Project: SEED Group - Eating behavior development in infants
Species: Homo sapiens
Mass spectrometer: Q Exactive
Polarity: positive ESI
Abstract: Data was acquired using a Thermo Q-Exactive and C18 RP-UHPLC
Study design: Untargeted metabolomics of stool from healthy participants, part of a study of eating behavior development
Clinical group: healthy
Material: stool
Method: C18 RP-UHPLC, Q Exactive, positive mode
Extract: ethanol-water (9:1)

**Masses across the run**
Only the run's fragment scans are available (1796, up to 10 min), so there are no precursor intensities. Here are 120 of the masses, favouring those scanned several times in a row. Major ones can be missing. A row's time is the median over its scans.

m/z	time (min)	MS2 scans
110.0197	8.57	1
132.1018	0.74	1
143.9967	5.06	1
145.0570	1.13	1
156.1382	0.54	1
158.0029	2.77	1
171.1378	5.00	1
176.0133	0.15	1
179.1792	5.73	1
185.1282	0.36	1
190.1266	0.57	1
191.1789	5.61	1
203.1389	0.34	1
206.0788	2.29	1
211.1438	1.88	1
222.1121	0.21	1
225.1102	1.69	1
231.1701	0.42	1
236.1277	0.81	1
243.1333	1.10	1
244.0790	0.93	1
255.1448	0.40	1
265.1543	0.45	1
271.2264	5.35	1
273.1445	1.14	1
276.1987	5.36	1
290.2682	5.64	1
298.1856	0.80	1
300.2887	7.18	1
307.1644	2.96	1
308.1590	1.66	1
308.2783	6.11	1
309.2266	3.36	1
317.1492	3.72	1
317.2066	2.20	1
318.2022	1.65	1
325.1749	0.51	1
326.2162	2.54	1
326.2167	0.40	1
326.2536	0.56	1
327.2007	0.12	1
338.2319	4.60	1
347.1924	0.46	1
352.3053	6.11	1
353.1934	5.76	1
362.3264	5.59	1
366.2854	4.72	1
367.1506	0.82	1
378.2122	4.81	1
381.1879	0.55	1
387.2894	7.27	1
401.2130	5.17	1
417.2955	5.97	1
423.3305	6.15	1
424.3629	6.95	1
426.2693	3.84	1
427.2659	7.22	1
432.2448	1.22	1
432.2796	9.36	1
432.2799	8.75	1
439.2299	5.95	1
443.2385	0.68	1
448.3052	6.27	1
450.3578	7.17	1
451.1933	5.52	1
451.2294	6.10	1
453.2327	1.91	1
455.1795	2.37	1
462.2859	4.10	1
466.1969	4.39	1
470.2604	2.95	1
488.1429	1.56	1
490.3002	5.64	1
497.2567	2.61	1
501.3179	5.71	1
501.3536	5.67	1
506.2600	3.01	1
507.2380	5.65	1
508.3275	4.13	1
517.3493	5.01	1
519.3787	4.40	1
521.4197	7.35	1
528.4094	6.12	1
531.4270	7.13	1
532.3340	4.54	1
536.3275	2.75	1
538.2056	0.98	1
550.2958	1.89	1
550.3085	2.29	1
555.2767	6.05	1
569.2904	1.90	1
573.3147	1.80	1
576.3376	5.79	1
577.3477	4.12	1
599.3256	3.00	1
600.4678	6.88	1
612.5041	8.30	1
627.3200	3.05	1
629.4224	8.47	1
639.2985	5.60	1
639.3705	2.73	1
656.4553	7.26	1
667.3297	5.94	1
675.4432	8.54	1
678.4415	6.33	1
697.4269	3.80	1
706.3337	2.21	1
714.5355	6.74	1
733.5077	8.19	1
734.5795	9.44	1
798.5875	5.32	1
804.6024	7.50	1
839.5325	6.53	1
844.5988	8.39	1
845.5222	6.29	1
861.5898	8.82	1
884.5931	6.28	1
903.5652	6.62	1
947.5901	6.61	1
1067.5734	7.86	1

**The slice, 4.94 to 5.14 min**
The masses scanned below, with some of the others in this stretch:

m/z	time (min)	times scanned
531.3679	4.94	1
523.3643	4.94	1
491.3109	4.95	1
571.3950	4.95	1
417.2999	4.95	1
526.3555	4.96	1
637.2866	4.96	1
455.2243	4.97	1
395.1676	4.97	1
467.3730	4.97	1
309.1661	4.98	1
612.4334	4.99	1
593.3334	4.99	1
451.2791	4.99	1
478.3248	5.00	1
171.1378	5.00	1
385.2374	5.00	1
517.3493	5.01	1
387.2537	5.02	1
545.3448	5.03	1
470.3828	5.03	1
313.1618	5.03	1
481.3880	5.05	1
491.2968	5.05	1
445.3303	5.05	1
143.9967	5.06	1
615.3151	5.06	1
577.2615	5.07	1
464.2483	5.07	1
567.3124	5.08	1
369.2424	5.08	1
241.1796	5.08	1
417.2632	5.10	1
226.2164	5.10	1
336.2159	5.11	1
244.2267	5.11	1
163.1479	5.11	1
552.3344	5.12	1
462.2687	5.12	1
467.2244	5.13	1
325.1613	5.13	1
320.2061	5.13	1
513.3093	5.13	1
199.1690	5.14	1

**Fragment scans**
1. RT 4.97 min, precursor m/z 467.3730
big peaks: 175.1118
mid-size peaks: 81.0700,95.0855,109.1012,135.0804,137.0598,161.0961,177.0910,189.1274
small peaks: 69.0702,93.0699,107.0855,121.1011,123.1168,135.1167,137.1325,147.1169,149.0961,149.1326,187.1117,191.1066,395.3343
The ion is best explained as C28H51O5+.
Assigned peaks:
m/z 69.0702 C5H9+
m/z 81.0700 C6H9+
m/z 93.0699 C7H9+
m/z 95.0855 C7H11+
m/z 107.0855 C8H11+
m/z 109.1012 C8H13+
m/z 121.1011 C9H13+
m/z 123.1168 C9H15+
m/z 135.0804 C9H11O+
m/z 135.1167 C10H15+
m/z 137.0598 C8H9O2+
m/z 137.1325 C10H17+
m/z 147.1169 C11H15+
m/z 149.0961 C10H13O+
m/z 149.1326 C11H17+
m/z 161.0961 C11H13O+
m/z 175.1118 C12H15O+
m/z 177.0910 C11H13O2+
m/z 187.1117 C13H15O+
m/z 189.1274 C13H17O+
m/z 191.1066 C12H15O2+

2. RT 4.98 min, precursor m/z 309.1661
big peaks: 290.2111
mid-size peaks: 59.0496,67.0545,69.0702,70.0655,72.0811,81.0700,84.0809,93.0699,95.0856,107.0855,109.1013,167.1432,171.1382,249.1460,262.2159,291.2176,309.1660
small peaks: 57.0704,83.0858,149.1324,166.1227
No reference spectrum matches. No formula scored well. Neutral losses: C2H4O2 to 249.1460. Fragments with one fitting formula: 171.1382 C10H19O2+, 167.1432 C11H19O+, 149.1324 C11H17+, 109.1013 C8H13+, 107.0855 C8H11+, 95.0856 C7H11+, 93.0699 C7H9+, 84.0809 C5H10N+, 83.0858 C6H11+, 81.0700 C6H9+, 72.0811 C4H10N+, 70.0655 C4H8N+, 69.0702 C5H9+, 67.0545 C5H7+, 59.0496 C3H7O+, 57.0704 C4H9+.

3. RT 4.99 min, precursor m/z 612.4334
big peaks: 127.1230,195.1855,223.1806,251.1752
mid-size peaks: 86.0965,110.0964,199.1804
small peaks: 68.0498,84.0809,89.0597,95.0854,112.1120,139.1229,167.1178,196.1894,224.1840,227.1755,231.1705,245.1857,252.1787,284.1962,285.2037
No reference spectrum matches. No formula scored well. Fragments with one fitting formula: 139.1229 C8H15N2+, 127.1230 C7H15N2+, 110.0964 C7H12N+, 86.0965 C5H12N+.

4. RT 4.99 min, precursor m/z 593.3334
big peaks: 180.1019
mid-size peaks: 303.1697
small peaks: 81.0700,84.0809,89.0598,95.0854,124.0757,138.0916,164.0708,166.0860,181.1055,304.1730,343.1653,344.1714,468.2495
Tentatively Urobilinogen, CCC1=C(C)C(Cc2[nH]c(Cc3[nH]c(CC4NC(=O)C(C)=C4CC)c(C)c3CCC(=O)O)c(CCC(=O)O)c2C)NC1=O (C33H44N4O6, [M+H]+). Confidence 0.70. Likely class: Tetrapyrroles and derivatives.
Structure candidates for C33H44N4O6 [M+H]+, most likely first:
Urobilinogen, CCC1=C(C)C(Cc2[nH]c(Cc3[nH]c(CC4NC(=O)C(C)=C4CC)c(C)c3CCC(=O)O)c(CCC(=O)O)c2C)NC1=O: 70%
CCC1=C(C)C(Cc2[nH]c(Cc3[nH]c(CC4NC(=O)C(CC)=C4C)c(C)c3CCC(=O)O)c(CCC(=O)O)c2C)NC1=O: 6%
something else: 24%
Assigned peaks:
m/z 124.0757 C7H10NO+
m/z 180.1019 C10H14NO2+
m/z 303.1697 C17H23N2O3+
m/z 343.1653 C19H23N2O4+

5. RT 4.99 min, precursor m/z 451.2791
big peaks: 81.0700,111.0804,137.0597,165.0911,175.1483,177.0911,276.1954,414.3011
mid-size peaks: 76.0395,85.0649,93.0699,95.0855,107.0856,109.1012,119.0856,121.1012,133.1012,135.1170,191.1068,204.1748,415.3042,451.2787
Tentative composition C24H39N2O6+. Confidence 0.53.
Assigned peaks:
m/z 76.0395 C2H6NO2+
m/z 81.0700 C6H9+
m/z 85.0649 C5H9O+
m/z 93.0699 C7H9+
m/z 95.0855 C7H11+
m/z 107.0856 C8H11+
m/z 109.1012 C8H13+
m/z 111.0804 C7H11O+
m/z 119.0856 C9H11+
m/z 121.1012 C9H13+
m/z 135.1170 C10H15+
m/z 137.0597 C8H9O2+
m/z 165.0911 C10H13O2+
m/z 175.1483 C13H19+
m/z 177.0911 C11H13O2+
m/z 191.1068 C12H15O2+
m/z 204.1748 C14H22N+
m/z 276.1954 C17H26NO2+
m/z 451.2787 C24H39N2O6+ precursor

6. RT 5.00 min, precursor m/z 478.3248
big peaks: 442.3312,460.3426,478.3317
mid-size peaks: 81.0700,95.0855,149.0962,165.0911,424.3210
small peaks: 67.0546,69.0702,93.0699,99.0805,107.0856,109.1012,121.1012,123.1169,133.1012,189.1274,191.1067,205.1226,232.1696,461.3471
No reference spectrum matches. No formula scored well. Fragments with one fitting formula: 149.0962 C10H13O+, 123.1169 C9H15+, 121.1012 C9H13+, 109.1012 C8H13+, 107.0856 C8H11+, 99.0805 C6H11O+, 95.0855 C7H11+, 93.0699 C7H9+, 81.0700 C6H9+, 69.0702 C5H9+, 67.0546 C5H7+.

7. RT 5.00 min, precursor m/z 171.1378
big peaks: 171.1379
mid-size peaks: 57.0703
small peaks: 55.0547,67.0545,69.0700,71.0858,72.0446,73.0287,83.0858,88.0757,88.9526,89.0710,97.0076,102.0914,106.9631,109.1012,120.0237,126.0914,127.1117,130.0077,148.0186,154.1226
[M+H-H2O]+ of C10H20O3; a weak lead is 2-hydroxyethyl octanoate, CCCCCCCC(=O)OCCO or something close to it. Confidence 0.51.
Structure candidates for C10H20O3 [M+H-H2O]+, most likely first:
2-hydroxyethyl octanoate, CCCCCCCC(=O)OCCO: 36%
something else: 64%
Assigned peaks:
m/z 57.0703 C4H9+
m/z 67.0545 C5H7+
m/z 73.0287 C3H5O2+ (C7H14 lost)
m/z 83.0858 C6H11+ (C4H8O2 lost)
m/z 109.1012 C8H13+ (C2H6O2 lost)
m/z 127.1117 C8H15O+ (C2H4O lost)
m/z 171.1379 C10H19O2+ precursor

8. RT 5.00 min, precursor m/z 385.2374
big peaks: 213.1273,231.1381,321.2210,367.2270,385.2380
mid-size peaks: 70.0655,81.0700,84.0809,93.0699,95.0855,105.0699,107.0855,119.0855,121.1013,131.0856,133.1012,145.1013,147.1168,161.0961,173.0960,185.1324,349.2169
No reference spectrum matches. No formula scored well. Neutral losses: H2O to 367.2270, 2 H2O to 349.2169, CH2O2 + H2O to 321.2210. Fragments with one fitting formula: 147.1168 C11H15+, 145.1013 C11H13+, 131.0856 C10H11+, 121.1013 C9H13+, 119.0855 C9H11+, 107.0855 C8H11+, 105.0699 C8H9+, 95.0855 C7H11+, 93.0699 C7H9+, 84.0809 C5H10N+, 81.0700 C6H9+, 70.0655 C4H8N+.

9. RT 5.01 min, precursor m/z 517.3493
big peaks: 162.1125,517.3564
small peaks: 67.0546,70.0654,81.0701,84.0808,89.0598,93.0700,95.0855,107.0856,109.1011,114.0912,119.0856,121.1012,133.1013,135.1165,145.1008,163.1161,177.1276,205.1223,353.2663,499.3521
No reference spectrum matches. Ranked ion formulas (unconfirmed): C26H49N2O8+, score 0.14. Fragments with one fitting formula: 162.1125 C7H16NO3+, 135.1165 C10H15+, 121.1012 C9H13+, 109.1011 C8H13+, 107.0856 C8H11+, 95.0855 C7H11+, 93.0700 C7H9+, 89.0598 C4H9O2+, 84.0808 C5H10N+, 81.0701 C6H9+.

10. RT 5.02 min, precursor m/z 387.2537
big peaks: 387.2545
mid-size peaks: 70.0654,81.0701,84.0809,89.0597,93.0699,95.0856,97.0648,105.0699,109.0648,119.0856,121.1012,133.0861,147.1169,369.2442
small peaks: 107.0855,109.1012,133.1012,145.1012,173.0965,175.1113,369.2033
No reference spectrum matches. No formula scored well. Neutral losses: H2O to 369.2442. Fragments with one fitting formula: 147.1169 C11H15+, 145.1012 C11H13+, 121.1012 C9H13+, 119.0856 C9H11+, 109.1012 C8H13+, 109.0648 C7H9O+, 107.0855 C8H11+, 105.0699 C8H9+, 97.0648 C6H9O+, 95.0856 C7H11+, 93.0699 C7H9+, 89.0597 C4H9O2+, 84.0809 C5H10N+, 81.0701 C6H9+, 70.0654 C4H8N+.

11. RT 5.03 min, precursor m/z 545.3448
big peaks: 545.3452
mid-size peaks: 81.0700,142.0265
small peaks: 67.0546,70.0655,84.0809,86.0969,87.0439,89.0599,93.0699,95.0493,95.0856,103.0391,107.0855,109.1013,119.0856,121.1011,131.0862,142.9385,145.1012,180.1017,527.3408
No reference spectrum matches. No formula scored well. Fragments with one fitting formula: 145.1012 C11H13+, 131.0862 C10H11+, 121.1011 C9H13+, 119.0856 C9H11+, 109.1013 C8H13+, 107.0855 C8H11+, 103.0391 C4H7O3+, 95.0856 C7H11+, 95.0493 C6H7O+, 93.0699 C7H9+, 89.0599 C4H9O2+, 87.0439 C4H7O2+, 86.0969 C5H12N+, 84.0809 C5H10N+, 81.0700 C6H9+, 70.0655 C4H8N+, 67.0546 C5H7+.

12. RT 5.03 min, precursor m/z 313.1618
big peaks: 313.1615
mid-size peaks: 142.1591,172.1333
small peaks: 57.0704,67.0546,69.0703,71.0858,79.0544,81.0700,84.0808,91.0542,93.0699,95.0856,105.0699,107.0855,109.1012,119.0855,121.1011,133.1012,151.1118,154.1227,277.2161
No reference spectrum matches. No formula scored well. Fragments with one fitting formula: 172.1333 C9H18NO2+, 154.1227 C9H16NO+, 151.1118 C10H15O+, 142.1591 C9H20N+, 121.1011 C9H13+, 119.0855 C9H11+, 109.1012 C8H13+, 107.0855 C8H11+, 105.0699 C8H9+, 95.0856 C7H11+, 93.0699 C7H9+, 91.0542 C7H7+, 84.0808 C5H10N+, 81.0700 C6H9+, 79.0544 C6H7+, 71.0858 C5H11+, 69.0703 C5H9+, 67.0546 C5H7+, 57.0704 C4H9+.

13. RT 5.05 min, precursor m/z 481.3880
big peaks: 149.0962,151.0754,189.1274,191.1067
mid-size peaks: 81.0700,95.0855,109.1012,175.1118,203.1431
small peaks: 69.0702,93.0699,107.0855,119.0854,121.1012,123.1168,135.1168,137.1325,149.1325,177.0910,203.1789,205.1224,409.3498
Tentative composition C29H53O5+. Confidence 0.82.
Assigned peaks:
m/z 69.0702 C5H9+
m/z 81.0700 C6H9+
m/z 93.0699 C7H9+
m/z 95.0855 C7H11+
m/z 107.0855 C8H11+
m/z 109.1012 C8H13+
m/z 119.0854 C9H11+
m/z 121.1012 C9H13+
m/z 123.1168 C9H15+
m/z 135.1168 C10H15+
m/z 137.1325 C10H17+
m/z 149.0962 C10H13O+
m/z 149.1325 C11H17+
m/z 151.0754 C9H11O2+
m/z 175.1118 C12H15O+
m/z 177.0910 C11H13O2+
m/z 189.1274 C13H17O+
m/z 191.1067 C12H15O2+
m/z 203.1431 C14H19O+
m/z 203.1789 C15H23+
m/z 205.1224 C13H17O2+

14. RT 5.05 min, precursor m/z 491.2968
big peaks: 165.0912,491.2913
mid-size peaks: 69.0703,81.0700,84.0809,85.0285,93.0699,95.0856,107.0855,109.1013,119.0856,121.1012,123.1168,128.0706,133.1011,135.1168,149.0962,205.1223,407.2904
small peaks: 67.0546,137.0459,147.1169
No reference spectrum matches. Ranked ion formulas (unconfirmed): C23H43N2O9+, score 0.21. Fragments with one fitting formula: 149.0962 C10H13O+, 147.1169 C11H15+, 135.1168 C10H15+, 128.0706 C6H10NO2+, 123.1168 C9H15+, 121.1012 C9H13+, 119.0856 C9H11+, 109.1013 C8H13+, 107.0855 C8H11+, 95.0856 C7H11+, 93.0699 C7H9+, 85.0285 C4H5O2+, 84.0809 C5H10N+, 81.0700 C6H9+, 69.0703 C5H9+, 67.0546 C5H7+.

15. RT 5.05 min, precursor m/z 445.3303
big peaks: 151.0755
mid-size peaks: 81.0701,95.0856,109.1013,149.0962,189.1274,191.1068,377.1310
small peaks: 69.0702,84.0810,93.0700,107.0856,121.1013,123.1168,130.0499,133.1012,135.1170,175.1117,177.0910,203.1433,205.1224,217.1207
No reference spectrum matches. No formula scored well. Fragments with one fitting formula: 149.0962 C10H13O+, 135.1170 C10H15+, 130.0499 C5H8NO3+, 123.1168 C9H15+, 121.1013 C9H13+, 109.1013 C8H13+, 107.0856 C8H11+, 95.0856 C7H11+, 93.0700 C7H9+, 84.0810 C5H10N+, 81.0701 C6H9+, 69.0702 C5H9+.

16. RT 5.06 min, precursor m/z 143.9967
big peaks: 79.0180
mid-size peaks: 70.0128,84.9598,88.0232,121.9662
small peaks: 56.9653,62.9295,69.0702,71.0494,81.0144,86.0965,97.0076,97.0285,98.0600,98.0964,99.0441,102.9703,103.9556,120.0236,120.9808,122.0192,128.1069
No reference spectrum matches. No formula scored well. Fragments with one fitting formula: 79.0180 C5H3O+.

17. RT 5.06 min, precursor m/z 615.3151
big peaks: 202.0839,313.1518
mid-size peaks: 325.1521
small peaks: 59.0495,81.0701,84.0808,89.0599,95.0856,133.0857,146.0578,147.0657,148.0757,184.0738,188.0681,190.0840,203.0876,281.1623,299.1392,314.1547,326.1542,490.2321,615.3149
Appears at about the same time as scan 4, and together they fit one molecule, C33H44N4O6, as [M+H]+ there and [M+Na]+ here. Likely Urobilinogen, CCC1=C(C)C(Cc2[nH]c(Cc3[nH]c(CC4NC(=O)C(C)=C4CC)c(C)c3CCC(=O)O)c(CCC(=O)O)c2C)NC1=O (C33H44N4O6, [M+Na]+). Confidence 0.73. Likely class: Tetrapyrroles and derivatives.
Structure candidates for C33H44N4O6 [M+Na]+, most likely first:
Urobilinogen, CCC1=C(C)C(Cc2[nH]c(Cc3[nH]c(CC4NC(=O)C(C)=C4CC)c(C)c3CCC(=O)O)c(CCC(=O)O)c2C)NC1=O: 73%
CCC1=C(C)C(Cc2[nH]c(Cc3[nH]c(CC4NC(=O)C(CC)=C4C)c(C)c3CCC(=O)O)c(CCC(=O)O)c2C)NC1=O: 8%
something else: 19%
Assigned peaks:
m/z 146.0578 C7H9NNaO+
m/z 188.0681 C9H11NNaO2+
m/z 202.0839 C10H13NNaO2+
m/z 281.1623 C16H22N2NaO+
m/z 615.3149 C33H44N4NaO6+ precursor

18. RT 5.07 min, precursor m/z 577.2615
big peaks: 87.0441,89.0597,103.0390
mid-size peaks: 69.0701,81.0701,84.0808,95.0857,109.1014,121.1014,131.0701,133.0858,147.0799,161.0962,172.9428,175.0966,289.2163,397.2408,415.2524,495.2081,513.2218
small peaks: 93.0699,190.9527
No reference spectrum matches. No formula scored well. Fragments with one fitting formula: 121.1014 C9H13+, 109.1014 C8H13+, 103.0390 C4H7O3+, 95.0857 C7H11+, 93.0699 C7H9+, 89.0597 C4H9O2+, 87.0441 C4H7O2+, 84.0808 C5H10N+, 81.0701 C6H9+, 69.0701 C5H9+.

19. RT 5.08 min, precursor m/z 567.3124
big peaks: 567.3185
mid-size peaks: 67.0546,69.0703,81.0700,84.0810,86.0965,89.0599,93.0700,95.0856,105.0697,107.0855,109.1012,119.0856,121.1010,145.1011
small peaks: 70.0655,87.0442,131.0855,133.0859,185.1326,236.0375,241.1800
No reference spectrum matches. Ranked ion formulas (unconfirmed): C25H47N2O12+, score 0.39. Fragments with one fitting formula: 145.1011 C11H13+, 131.0855 C10H11+, 121.1010 C9H13+, 119.0856 C9H11+, 109.1012 C8H13+, 107.0855 C8H11+, 105.0697 C8H9+, 95.0856 C7H11+, 93.0700 C7H9+, 89.0599 C4H9O2+, 87.0442 C4H7O2+, 86.0965 C5H12N+, 84.0810 C5H10N+, 81.0700 C6H9+, 70.0655 C4H8N+, 69.0703 C5H9+, 67.0546 C5H7+.

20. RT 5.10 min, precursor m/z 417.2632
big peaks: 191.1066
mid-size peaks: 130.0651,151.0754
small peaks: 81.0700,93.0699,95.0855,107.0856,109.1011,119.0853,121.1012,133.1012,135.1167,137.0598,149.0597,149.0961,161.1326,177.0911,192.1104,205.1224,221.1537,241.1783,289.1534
Tentative composition C25H37O5+. Confidence 0.78.
Assigned peaks:
m/z 81.0700 C6H9+
m/z 93.0699 C7H9+
m/z 95.0855 C7H11+
m/z 107.0856 C8H11+
m/z 109.1011 C8H13+
m/z 119.0853 C9H11+
m/z 121.1012 C9H13+
m/z 135.1167 C10H15+
m/z 137.0598 C8H9O2+
m/z 149.0597 C9H9O2+
m/z 149.0961 C10H13O+
m/z 151.0754 C9H11O2+
m/z 161.1326 C12H17+
m/z 177.0911 C11H13O2+
m/z 191.1066 C12H15O2+
m/z 205.1224 C13H17O2+
m/z 221.1537 C14H21O2+

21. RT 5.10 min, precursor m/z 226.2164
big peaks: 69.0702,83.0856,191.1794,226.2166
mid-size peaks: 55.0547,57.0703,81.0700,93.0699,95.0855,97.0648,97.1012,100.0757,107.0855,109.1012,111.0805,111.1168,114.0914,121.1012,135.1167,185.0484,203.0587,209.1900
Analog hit: FA 18:1 amide | [M+H]+ | delta -56.0626 | -C4H8. Ion C14H28NO+, neutral C14H27NO. Reads as C4H8 fewer (shorter chain). The formula is firmer than the structure.
Assigned peaks:
m/z 55.0547 C4H7+
m/z 57.0703 C4H9+
m/z 69.0702 C5H9+
m/z 81.0700 C6H9+
m/z 83.0856 C6H11+
m/z 93.0699 C7H9+
m/z 95.0855 C7H11+
m/z 97.0648 C6H9O+
m/z 97.1012 C7H13+
m/z 100.0757 C5H10NO+
m/z 107.0855 C8H11+
m/z 109.1012 C8H13+
m/z 111.0805 C7H11O+
m/z 111.1168 C8H15+
m/z 114.0914 C6H12NO+
m/z 121.1012 C9H13+
m/z 191.1794 C14H23+ (H2O + NH3 lost)
m/z 209.1900 C14H25O+ (NH3 lost)
m/z 226.2166 C14H28NO+ precursor

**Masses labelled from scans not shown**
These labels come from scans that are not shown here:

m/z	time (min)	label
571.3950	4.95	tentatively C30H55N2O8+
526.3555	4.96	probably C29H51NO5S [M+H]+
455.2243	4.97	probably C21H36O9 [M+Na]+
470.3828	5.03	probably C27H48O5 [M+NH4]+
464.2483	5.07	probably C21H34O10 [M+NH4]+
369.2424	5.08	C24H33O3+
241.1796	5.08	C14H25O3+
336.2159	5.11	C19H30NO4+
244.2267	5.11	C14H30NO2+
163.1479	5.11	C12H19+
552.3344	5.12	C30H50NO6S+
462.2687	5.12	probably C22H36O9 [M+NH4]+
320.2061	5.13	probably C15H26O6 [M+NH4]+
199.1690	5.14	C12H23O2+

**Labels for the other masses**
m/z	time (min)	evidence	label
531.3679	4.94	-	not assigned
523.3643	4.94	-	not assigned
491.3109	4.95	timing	probably [M+K]+ of the molecule that gives 470.3828 (C27H48O5)
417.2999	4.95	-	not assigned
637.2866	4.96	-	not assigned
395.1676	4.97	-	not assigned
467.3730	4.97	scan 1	C28H51O5+
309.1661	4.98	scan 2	not assigned
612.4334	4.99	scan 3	not assigned
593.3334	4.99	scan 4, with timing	probably [M+H]+ of the molecule that gives 615.3151 (likely Urobilinogen)
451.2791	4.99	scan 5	tentatively C24H39N2O6+
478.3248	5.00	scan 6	not assigned
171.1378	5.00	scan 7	tentatively 2-hydroxyethyl octanoate or an isomer, C10H20O3 [M+H-H2O]+
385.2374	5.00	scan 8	not assigned
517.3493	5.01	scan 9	not assigned
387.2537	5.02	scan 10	not assigned
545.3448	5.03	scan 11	not assigned
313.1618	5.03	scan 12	not assigned
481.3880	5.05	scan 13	tentatively C29H53O5+
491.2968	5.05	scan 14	not assigned
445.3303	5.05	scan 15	not assigned
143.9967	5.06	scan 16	not assigned
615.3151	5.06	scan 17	likely Urobilinogen, C33H44N4O6 [M+Na]+
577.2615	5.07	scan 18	not assigned
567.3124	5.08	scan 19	not assigned
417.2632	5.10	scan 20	tentatively C25H37O5+
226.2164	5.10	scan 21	probably C14H27NO [M+H]+
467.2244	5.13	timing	probably [M+Na]+ of the molecule that gives 462.2687 (C22H36O9)
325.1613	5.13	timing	probably [M+Na]+ of the molecule that gives 320.2061 (C15H26O6)
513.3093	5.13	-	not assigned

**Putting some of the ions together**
- At 5.03 min, 2 masses probably come from one molecule, C27H48O5: 470.3828 [M+NH4]+ and 491.3109 [M+K]+.
- At 5.06 min, 2 masses probably come from one molecule, likely Urobilinogen (C33H44N4O6): 615.3151 [M+Na]+ and 593.3334 [M+H]+.
- At 5.12 min, 2 masses probably come from one molecule, C22H36O9: 462.2687 [M+NH4]+ and 467.2244 [M+Na]+.
- At 5.13 min, 2 masses probably come from one molecule, C15H26O6: 320.2061 [M+NH4]+ and 325.1613 [M+Na]+.